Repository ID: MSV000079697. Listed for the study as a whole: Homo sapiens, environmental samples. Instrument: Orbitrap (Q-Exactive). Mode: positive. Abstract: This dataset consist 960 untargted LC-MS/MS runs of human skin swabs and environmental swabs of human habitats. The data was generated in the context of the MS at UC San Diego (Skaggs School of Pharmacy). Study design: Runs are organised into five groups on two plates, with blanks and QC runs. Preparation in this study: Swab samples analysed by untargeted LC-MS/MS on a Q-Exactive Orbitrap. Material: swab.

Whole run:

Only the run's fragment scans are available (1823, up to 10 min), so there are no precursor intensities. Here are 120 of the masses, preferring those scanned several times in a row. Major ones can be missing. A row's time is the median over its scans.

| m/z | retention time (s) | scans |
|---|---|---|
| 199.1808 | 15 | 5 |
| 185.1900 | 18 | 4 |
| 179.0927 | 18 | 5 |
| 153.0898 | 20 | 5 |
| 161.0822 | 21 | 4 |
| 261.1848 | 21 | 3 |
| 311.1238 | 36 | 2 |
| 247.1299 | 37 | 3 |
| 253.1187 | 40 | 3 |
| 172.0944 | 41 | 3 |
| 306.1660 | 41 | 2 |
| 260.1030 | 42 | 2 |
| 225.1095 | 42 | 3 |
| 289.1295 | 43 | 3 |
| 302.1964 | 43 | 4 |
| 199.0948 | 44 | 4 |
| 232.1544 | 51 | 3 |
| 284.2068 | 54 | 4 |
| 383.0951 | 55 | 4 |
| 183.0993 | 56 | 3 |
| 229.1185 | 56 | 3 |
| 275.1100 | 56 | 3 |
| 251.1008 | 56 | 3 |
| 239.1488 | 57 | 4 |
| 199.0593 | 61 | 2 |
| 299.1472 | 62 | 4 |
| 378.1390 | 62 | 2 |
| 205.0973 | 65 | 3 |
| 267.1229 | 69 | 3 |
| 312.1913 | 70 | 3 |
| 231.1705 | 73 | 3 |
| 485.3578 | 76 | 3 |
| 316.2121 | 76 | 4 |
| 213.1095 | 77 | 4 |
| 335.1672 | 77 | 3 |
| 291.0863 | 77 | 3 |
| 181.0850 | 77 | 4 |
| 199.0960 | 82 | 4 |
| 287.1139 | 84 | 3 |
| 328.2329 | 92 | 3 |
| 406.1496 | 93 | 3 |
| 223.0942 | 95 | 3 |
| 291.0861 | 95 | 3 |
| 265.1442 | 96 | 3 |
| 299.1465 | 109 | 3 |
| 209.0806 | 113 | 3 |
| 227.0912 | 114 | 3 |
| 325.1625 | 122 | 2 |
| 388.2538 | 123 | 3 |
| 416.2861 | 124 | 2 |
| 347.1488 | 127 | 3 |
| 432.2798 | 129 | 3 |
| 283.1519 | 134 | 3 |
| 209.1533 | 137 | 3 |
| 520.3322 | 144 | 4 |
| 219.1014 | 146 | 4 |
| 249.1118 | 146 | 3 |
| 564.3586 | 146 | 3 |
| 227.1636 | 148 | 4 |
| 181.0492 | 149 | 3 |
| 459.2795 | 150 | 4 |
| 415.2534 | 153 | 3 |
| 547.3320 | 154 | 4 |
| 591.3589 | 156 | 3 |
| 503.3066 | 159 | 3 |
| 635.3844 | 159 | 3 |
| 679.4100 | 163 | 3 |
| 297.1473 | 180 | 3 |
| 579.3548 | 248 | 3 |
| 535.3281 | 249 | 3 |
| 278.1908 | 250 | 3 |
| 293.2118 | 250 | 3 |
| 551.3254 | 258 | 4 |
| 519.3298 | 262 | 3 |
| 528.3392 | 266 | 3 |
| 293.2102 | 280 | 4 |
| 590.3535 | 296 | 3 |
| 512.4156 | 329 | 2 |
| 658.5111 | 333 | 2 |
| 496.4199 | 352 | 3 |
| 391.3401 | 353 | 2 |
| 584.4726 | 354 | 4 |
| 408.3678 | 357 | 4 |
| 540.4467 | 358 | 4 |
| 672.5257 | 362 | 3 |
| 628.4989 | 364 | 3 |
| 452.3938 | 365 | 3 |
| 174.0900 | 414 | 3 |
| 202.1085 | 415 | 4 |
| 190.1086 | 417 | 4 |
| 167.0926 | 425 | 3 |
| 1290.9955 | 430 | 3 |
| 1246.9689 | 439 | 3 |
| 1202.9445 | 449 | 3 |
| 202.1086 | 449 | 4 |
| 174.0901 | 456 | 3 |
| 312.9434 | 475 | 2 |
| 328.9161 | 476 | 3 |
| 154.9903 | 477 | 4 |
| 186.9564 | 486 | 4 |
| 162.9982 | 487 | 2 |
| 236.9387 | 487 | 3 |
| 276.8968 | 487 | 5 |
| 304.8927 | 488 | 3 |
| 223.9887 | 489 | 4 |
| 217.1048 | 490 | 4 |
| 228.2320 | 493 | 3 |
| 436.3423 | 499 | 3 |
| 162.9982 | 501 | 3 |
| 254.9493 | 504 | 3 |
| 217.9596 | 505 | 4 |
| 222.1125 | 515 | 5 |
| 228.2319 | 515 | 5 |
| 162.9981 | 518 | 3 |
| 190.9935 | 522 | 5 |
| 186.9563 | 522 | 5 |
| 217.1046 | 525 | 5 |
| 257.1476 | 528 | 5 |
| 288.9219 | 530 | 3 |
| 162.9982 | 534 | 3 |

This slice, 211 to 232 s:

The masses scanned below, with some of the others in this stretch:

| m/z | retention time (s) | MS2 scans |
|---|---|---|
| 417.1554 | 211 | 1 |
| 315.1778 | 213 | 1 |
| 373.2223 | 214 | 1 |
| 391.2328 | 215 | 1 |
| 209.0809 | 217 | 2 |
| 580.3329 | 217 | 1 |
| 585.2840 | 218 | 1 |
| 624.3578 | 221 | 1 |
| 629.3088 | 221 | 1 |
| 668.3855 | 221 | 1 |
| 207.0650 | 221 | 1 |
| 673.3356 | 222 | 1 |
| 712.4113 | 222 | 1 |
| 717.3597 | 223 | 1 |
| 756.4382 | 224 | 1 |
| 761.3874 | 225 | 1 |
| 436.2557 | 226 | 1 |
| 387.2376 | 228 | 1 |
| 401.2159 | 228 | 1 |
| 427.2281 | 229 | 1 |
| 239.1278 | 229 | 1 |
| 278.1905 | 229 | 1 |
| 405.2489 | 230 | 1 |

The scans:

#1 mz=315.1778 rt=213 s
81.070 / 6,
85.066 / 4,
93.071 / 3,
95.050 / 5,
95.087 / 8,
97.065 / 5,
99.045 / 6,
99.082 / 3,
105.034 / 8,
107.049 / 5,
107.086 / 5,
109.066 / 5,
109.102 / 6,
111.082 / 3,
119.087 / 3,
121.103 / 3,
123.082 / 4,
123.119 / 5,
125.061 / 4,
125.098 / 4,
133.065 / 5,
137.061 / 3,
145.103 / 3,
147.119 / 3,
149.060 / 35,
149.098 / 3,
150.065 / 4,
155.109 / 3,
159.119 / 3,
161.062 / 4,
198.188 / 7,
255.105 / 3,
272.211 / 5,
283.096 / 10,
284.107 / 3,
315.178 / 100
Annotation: [M+Na]+ of C14H28O6; a weak lead is Octyl beta-D-glucopyranoside, CCCCCCCCOC1OC(CO)C(O)C(O)C1O or something close to it. This ion alone may not settle the call. (p = 0.58).
Annotated peaks: 81.070 = C6H9+ | 95.050 = C6H7O+ | 97.065 = C6H9O+ | 99.045 = C5H7O2+ | 105.034 = C7H5O+ | 107.049 = C7H7O+ | 107.086 = C8H11+ | 109.102 = C8H13+ | 133.065 = C9H9O+ | 149.060 = C9H9O2+ | 315.178 = C14H28NaO6+ precursor

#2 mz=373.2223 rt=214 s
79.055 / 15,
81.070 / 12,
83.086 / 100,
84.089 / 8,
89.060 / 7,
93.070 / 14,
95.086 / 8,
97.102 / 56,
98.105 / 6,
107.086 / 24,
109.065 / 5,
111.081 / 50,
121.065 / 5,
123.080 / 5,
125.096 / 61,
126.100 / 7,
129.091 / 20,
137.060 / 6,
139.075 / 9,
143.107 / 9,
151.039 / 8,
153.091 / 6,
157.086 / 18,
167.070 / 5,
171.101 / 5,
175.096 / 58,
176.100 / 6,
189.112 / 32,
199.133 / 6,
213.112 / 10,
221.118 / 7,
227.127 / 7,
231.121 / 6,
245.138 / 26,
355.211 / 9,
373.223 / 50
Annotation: Ion formula probably C19H33O7+. This scan alone may not settle the call. (p = 0.85).
Annotated peaks: 79.055 = C6H7+ | 81.070 = C6H9+ | 83.086 = C6H11+ | 89.060 = C4H9O2+ | 93.070 = C7H9+ | 95.086 = C7H11+ | 97.102 = C7H13+ | 107.086 = C8H11+ | 109.065 = C7H9O+ | 111.081 = C7H11O+ | 121.065 = C8H9O+ | 123.080 = C8H11O+ | 125.096 = C8H13O+ | 129.091 = C7H13O2+ | 137.060 = C8H9O2+ | 139.075 = C8H11O2+ | 143.107 = C8H15O2+ | 151.039 = C8H7O3+ | 153.091 = C9H13O2+ | 157.086 = C8H13O3+ | 167.070 = C9H11O3+ | 171.101 = C9H15O3+ | 175.096 = C8H15O4+ | 189.112 = C9H17O4+ | 199.133 = C11H19O3+ | 213.112 = C11H17O4+ | 227.127 = C12H19O4+ | 245.138 = C12H21O5+ | 355.211 = C19H31O6+ | 373.223 = C19H33O7+ precursor

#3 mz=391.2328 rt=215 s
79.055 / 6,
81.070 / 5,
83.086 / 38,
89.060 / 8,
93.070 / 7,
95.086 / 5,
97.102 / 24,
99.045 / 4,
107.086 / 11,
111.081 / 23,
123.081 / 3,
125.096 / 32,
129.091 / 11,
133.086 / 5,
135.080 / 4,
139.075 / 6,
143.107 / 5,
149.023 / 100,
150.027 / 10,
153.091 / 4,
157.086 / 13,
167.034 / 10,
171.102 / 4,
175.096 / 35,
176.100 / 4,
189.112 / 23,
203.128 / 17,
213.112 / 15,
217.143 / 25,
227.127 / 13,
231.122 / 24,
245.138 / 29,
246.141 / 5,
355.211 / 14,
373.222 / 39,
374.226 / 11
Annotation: Ion formula probably C19H35O8+.
Annotated peaks: 79.055 = C6H7+ | 81.070 = C6H9+ | 83.086 = C6H11+ | 89.060 = C4H9O2+ | 93.070 = C7H9+ | 95.086 = C7H11+ | 97.102 = C7H13+ | 107.086 = C8H11+ | 111.081 = C7H11O+ | 125.096 = C8H13O+ | 129.091 = C7H13O2+ | 135.080 = C9H11O+ | 139.075 = C8H11O2+ | 143.107 = C8H15O2+ | 149.023 = C8H5O3+ | 153.091 = C9H13O2+ | 157.086 = C8H13O3+ | 167.034 = C8H7O4+ | 171.102 = C9H15O3+ | 175.096 = C8H15O4+ | 189.112 = C9H17O4+ | 203.128 = C10H19O4+ | 213.112 = C11H17O4+ | 217.143 = C11H21O4+ | 227.127 = C12H19O4+ | 231.122 = C11H19O5+ | 245.138 = C12H21O5+ | 355.211 = C19H31O6+ | 373.222 = C19H33O7+

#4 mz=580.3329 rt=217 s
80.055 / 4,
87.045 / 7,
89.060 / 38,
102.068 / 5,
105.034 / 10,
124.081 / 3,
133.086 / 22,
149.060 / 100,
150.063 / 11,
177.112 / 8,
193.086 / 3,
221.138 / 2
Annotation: Likely O=C(OCCOCCOCCOCCOCCOCCOCCOCCOCCOCCO)c1ccccc1 (C27H46O12, [M+NH4]+). (p = 0.70).
Annotated peaks: 87.045 = C4H7O2+ | 89.060 = C4H9O2+ (piece *CCOCCO) | 105.034 = C7H5O+ benzoyl | 149.060 = C9H9O2+ (piece *CCOC(=O)c1ccccc1) | 177.112 = C8H17O4+ (piece *CCOCCOCCOCCO)
Structure candidates for C27H46O12 [M+NH4]+, most likely first: O=C(OCCOCCOCCOCCOCCOCCOCCOCCOCCOCCO)c1ccccc1 0.70 | not listed 0.30

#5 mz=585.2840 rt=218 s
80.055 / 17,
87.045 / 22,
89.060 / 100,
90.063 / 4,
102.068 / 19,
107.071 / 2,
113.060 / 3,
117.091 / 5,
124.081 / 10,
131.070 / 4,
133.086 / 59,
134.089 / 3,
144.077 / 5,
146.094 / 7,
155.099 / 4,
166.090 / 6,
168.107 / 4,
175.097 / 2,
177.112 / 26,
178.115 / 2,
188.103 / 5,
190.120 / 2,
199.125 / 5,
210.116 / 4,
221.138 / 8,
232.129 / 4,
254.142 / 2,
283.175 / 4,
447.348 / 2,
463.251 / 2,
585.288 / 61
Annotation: [M+Na]+ of C27H46O12; best candidate, uncertain: O=C(OCCOCCOCCOCCOCCOCCOCCOCCOCCOCCO)c1ccccc1. This ion alone may not settle the call. (p = 0.56).
Annotated peaks: 87.045 = C4H7O2+ | 89.060 = C4H9O2+ | 117.091 = C6H13O2+ | 131.070 = C6H11O3+ | 177.112 = C8H17O4+ | 221.138 = C10H21O5+ | 283.175 = C12H27O7+ | 585.288 = C27H46NaO12+ precursor

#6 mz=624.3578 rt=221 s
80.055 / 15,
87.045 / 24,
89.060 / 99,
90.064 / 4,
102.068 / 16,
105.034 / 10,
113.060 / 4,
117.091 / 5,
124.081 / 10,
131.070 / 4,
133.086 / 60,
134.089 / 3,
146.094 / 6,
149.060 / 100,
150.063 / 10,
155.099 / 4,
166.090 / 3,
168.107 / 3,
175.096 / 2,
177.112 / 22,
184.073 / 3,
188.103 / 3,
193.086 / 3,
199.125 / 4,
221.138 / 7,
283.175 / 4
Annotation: C29H54NO13+; most likely C29H50O13 as [M+NH4]+. No structure assigned. (p = 0.93).
Annotated peaks: 87.045 = C4H7O2+ | 89.060 = C4H9O2+ | 105.034 = C7H5O+ | 117.091 = C6H13O2+ | 131.070 = C6H11O3+ | 149.060 = C9H9O2+ | 177.112 = C8H17O4+ | 221.138 = C10H21O5+
Structure candidates for C29H50O13 [M+NH4]+, most likely first: O=C(OCCOCCOCCOCCOCCOCCOCCOCCOCCOCCOCCO)c1ccccc1 (in silico) 0.21 | not listed 0.79

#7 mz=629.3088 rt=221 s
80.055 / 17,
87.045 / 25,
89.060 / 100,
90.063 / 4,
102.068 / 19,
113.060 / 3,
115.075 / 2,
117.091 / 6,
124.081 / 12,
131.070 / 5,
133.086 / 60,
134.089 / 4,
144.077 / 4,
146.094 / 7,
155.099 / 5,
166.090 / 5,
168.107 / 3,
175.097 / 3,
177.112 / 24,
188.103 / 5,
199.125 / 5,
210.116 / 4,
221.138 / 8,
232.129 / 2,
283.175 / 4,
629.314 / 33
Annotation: Low-mass fragments fit 89.060 C4H9O2+, 87.045 C4H7O2+. Commonly read as 89.060 (polyethylene glycol unit), though other structures fit.

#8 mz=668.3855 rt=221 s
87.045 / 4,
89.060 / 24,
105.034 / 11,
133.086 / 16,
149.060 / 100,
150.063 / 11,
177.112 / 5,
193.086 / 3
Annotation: Likely O=C(OCCOCCOCCOCCOCCOCCOCCOCCOCCOCCOCCOCCO)c1ccccc1 (C31H54O14, [M+NH4]+). (p = 0.71). Likely class: Benzene and substituted derivatives.
Annotated peaks: 89.060 = C4H9O2+ (piece *CCOCCO) | 105.034 = C7H5O+ benzoyl | 149.060 = C9H9O2+ (piece *CCOC(=O)c1ccccc1) | 177.112 = C8H17O4+ (piece *CCOCCOCCOCCO)
Structure candidates for C31H54O14 [M+NH4]+, most likely first: O=C(OCCOCCOCCOCCOCCOCCOCCOCCOCCOCCOCCOCCO)c1ccccc1 0.71 | not listed 0.29

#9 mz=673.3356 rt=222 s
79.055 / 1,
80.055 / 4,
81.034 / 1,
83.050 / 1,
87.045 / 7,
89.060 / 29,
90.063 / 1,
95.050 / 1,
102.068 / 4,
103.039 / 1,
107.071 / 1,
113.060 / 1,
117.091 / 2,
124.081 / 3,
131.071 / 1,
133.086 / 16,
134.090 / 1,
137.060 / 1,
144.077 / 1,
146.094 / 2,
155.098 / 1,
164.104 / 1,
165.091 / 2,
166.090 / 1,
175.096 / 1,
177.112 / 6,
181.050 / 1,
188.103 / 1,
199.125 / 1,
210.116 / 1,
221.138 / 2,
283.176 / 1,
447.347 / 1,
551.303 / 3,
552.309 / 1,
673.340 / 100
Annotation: [M+Na]+ of C31H54O14; best candidate, uncertain: O=C(OCCOCCOCCOCCOCCOCCOCCOCCOCCOCCOCCOCCO)c1ccccc1. (p = 0.59). Likely class: Benzene and substituted derivatives. This ion alone may not settle the call.
Annotated peaks: 87.045 = C4H7O2+ | 89.060 = C4H9O2+ | 117.091 = C6H13O2+ | 131.071 = C6H11O3+ | 165.091 = C10H13O2+ | 177.112 = C8H17O4+ | 221.138 = C10H21O5+ | 551.303 = C24H48NaO12+ | 673.340 = C31H54NaO14+ precursor

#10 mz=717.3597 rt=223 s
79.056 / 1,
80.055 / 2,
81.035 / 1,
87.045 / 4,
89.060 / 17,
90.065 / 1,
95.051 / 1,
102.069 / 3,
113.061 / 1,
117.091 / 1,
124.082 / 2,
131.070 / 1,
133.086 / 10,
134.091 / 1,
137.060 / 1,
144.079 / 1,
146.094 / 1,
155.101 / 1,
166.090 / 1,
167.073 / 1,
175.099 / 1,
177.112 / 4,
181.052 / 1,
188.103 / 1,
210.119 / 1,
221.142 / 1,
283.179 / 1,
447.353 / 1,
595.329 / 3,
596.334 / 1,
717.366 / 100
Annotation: Low-mass fragments fit 89.060 C4H9O2+, 87.045 C4H7O2+. Commonly read as 89.060 (polyethylene glycol unit), though other structures fit.

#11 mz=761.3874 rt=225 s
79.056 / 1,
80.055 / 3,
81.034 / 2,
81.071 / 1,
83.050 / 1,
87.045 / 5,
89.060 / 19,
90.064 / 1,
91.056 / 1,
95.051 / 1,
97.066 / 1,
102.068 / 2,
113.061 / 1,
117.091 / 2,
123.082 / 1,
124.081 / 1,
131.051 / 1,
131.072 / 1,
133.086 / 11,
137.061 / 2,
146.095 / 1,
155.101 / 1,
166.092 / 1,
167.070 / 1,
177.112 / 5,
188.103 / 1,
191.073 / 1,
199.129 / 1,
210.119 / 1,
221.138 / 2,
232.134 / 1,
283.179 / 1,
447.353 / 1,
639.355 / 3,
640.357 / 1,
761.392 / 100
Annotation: Low-mass fragments fit 117.091 C6H13O2+, 89.060 C4H9O2+, 87.045 C4H7O2+, 83.050 C5H7O+, 81.034 C5H5O+. Commonly read as 89.060 (polyethylene glycol unit), though other structures fit.

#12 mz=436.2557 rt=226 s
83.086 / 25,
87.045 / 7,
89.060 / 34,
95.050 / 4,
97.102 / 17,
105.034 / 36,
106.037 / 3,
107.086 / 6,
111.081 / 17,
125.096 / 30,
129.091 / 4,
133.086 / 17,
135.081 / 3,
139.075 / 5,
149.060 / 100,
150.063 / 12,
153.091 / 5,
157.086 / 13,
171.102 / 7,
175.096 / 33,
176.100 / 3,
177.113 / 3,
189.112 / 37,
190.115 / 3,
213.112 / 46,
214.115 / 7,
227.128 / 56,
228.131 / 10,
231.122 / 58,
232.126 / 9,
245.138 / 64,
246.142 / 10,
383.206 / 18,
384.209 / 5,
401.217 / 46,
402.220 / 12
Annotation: Ion formula probably C20H38NO9+.
Annotated peaks: 83.086 = C6H11+ | 87.045 = C4H7O2+ | 89.060 = C4H9O2+ | 97.102 = C7H13+ | 105.034 = C7H5O+ | 107.086 = C8H11+ | 111.081 = C7H11O+ | 125.096 = C8H13O+ | 129.091 = C7H13O2+ | 139.075 = C8H11O2+ | 149.060 = C9H9O2+ | 153.091 = C9H13O2+ | 157.086 = C8H13O3+ | 171.102 = C9H15O3+ | 175.096 = C8H15O4+ | 189.112 = C9H17O4+ | 213.112 = C11H17O4+ | 227.128 = C12H19O4+ | 231.122 = C11H19O5+ | 245.138 = C12H21O5+ | 383.206 = C20H31O7+ | 401.217 = C20H33O8+

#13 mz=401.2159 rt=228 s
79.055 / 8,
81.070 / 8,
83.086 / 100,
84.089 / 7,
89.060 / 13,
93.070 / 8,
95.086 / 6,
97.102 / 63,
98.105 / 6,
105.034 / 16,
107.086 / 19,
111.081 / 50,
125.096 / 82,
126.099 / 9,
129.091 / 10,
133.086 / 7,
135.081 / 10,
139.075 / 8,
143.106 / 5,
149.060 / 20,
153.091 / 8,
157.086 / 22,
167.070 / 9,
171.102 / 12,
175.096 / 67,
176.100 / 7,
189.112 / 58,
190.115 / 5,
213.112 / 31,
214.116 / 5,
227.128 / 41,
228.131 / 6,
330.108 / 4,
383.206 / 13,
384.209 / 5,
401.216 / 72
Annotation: Ion formula probably C20H33O8+. (p = 0.70).
Annotated peaks: 79.055 = C6H7+ | 81.070 = C6H9+ | 83.086 = C6H11+ | 89.060 = C4H9O2+ | 93.070 = C7H9+ | 95.086 = C7H11+ | 97.102 = C7H13+ | 105.034 = C7H5O+ | 107.086 = C8H11+ | 111.081 = C7H11O+ | 125.096 = C8H13O+ | 129.091 = C7H13O2+ | 135.081 = C9H11O+ | 139.075 = C8H11O2+ | 143.106 = C8H15O2+ | 149.060 = C9H9O2+ | 153.091 = C9H13O2+ | 157.086 = C8H13O3+ | 167.070 = C9H11O3+ | 171.102 = C9H15O3+ | 175.096 = C8H15O4+ | 189.112 = C9H17O4+ | 213.112 = C11H17O4+ | 227.128 = C12H19O4+ | 383.206 = C20H31O7+ | 401.216 = C20H33O8+ precursor

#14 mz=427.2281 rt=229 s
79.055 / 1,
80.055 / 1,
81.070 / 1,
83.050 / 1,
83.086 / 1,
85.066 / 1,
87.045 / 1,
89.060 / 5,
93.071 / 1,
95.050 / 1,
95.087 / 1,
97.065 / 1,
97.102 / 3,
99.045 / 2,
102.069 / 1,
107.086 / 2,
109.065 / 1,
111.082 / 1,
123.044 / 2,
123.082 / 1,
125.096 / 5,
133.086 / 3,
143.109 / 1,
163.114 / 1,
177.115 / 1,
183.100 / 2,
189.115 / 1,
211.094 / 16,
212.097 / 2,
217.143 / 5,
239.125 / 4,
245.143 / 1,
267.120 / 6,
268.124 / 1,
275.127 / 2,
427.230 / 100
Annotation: Ion formula probably C20H36NaO8+.
Annotated peaks: 79.055 = C6H7+ | 81.070 = C6H9+ | 83.050 = C5H7O+ | 83.086 = C6H11+ | 87.045 = C4H7O2+ | 89.060 = C4H9O2+ | 97.065 = C6H9O+ | 97.102 = C7H13+ | 99.045 = C5H7O2+ | 107.086 = C8H11+ | 109.065 = C7H9O+ | 123.044 = C7H7O2+ | 125.096 = C8H13O+ | 183.100 = C8H16NaO3+ | 211.094 = C9H16NaO4+ | 217.143 = C11H21O4+ | 239.125 = C11H20NaO4+ | 267.120 = C12H20NaO5+ | 427.230 = C20H36NaO8+ precursor

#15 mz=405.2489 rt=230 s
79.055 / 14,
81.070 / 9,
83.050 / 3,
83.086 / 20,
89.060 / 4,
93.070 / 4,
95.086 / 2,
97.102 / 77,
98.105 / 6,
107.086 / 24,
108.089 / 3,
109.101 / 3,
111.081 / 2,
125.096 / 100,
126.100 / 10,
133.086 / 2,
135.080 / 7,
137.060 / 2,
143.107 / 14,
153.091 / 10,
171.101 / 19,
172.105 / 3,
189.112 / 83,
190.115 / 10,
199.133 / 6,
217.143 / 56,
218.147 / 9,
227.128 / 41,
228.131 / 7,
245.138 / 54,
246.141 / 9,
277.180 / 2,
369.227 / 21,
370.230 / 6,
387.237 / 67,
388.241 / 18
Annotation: Ion formula probably C20H37O8+.
Annotated peaks: 79.055 = C6H7+ | 81.070 = C6H9+ | 83.086 = C6H11+ | 89.060 = C4H9O2+ | 97.102 = C7H13+ | 107.086 = C8H11+ | 125.096 = C8H13O+ | 135.080 = C9H11O+ | 143.107 = C8H15O2+ | 153.091 = C9H13O2+ | 171.101 = C9H15O3+ | 189.112 = C9H17O4+ | 199.133 = C11H19O3+ | 217.143 = C11H21O4+ | 227.128 = C12H19O4+ | 245.138 = C12H21O5+ | 369.227 = C20H33O6+ | 387.237 = C20H35O7+

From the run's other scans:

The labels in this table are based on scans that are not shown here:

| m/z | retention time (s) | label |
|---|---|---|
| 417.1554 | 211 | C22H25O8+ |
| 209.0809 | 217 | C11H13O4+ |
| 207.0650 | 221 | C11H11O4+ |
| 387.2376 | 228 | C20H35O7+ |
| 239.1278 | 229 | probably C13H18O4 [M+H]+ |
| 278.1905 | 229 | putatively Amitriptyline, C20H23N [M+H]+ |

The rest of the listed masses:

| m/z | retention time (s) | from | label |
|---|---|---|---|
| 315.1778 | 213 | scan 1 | tentatively Octyl beta-D-glucopyranoside or an isomer, C14H28O6 [M+Na]+, usually a lab contaminant |
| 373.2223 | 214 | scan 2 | tentatively C19H33O7+ |
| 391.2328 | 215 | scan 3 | tentatively C19H35O8+ |
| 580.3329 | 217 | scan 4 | likely O=C(OCCOCCOCCOCCOCCOCCOCCOCCOCCOCCO)c1ccccc1, C27H46O12 [M+NH4]+, usually a lab contaminant |
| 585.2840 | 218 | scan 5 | tentatively O=C(OCCOCCOCCOCCOCCOCCOCCOCCOCCOCCO)c1ccccc1, C27H46O12 [M+Na]+, usually a lab contaminant |
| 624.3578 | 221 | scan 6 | probably C29H50O13 [M+NH4]+, in a PEG-type series, so probably a contaminant |
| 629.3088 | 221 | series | likely a PEG-type polymer or detergent, in a series 44.026 Da apart in neutral mass |
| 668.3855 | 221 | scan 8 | likely O=C(OCCOCCOCCOCCOCCOCCOCCOCCOCCOCCOCCOCCO)c1ccccc1, C31H54O14 [M+NH4]+, usually a lab contaminant |
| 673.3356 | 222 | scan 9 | tentatively O=C(OCCOCCOCCOCCOCCOCCOCCOCCOCCOCCOCCOCCO)c1ccccc1, C31H54O14 [M+Na]+, usually a lab contaminant |
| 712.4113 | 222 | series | likely a PEG-type polymer or detergent, in a series 44.026 Da apart in neutral mass |
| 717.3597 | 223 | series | likely a PEG-type polymer or detergent, in a series 44.026 Da apart in neutral mass |
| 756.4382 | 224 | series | likely a PEG-type polymer or detergent, in a series 44.026 Da apart in neutral mass |
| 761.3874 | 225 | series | likely a PEG-type polymer or detergent, in a series 44.026 Da apart in neutral mass |
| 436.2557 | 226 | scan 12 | tentatively C20H38NO9+ |
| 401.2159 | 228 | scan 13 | tentatively C20H33O8+ |
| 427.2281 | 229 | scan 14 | tentatively C20H36NaO8+ |
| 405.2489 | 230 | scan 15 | tentatively C20H37O8+ |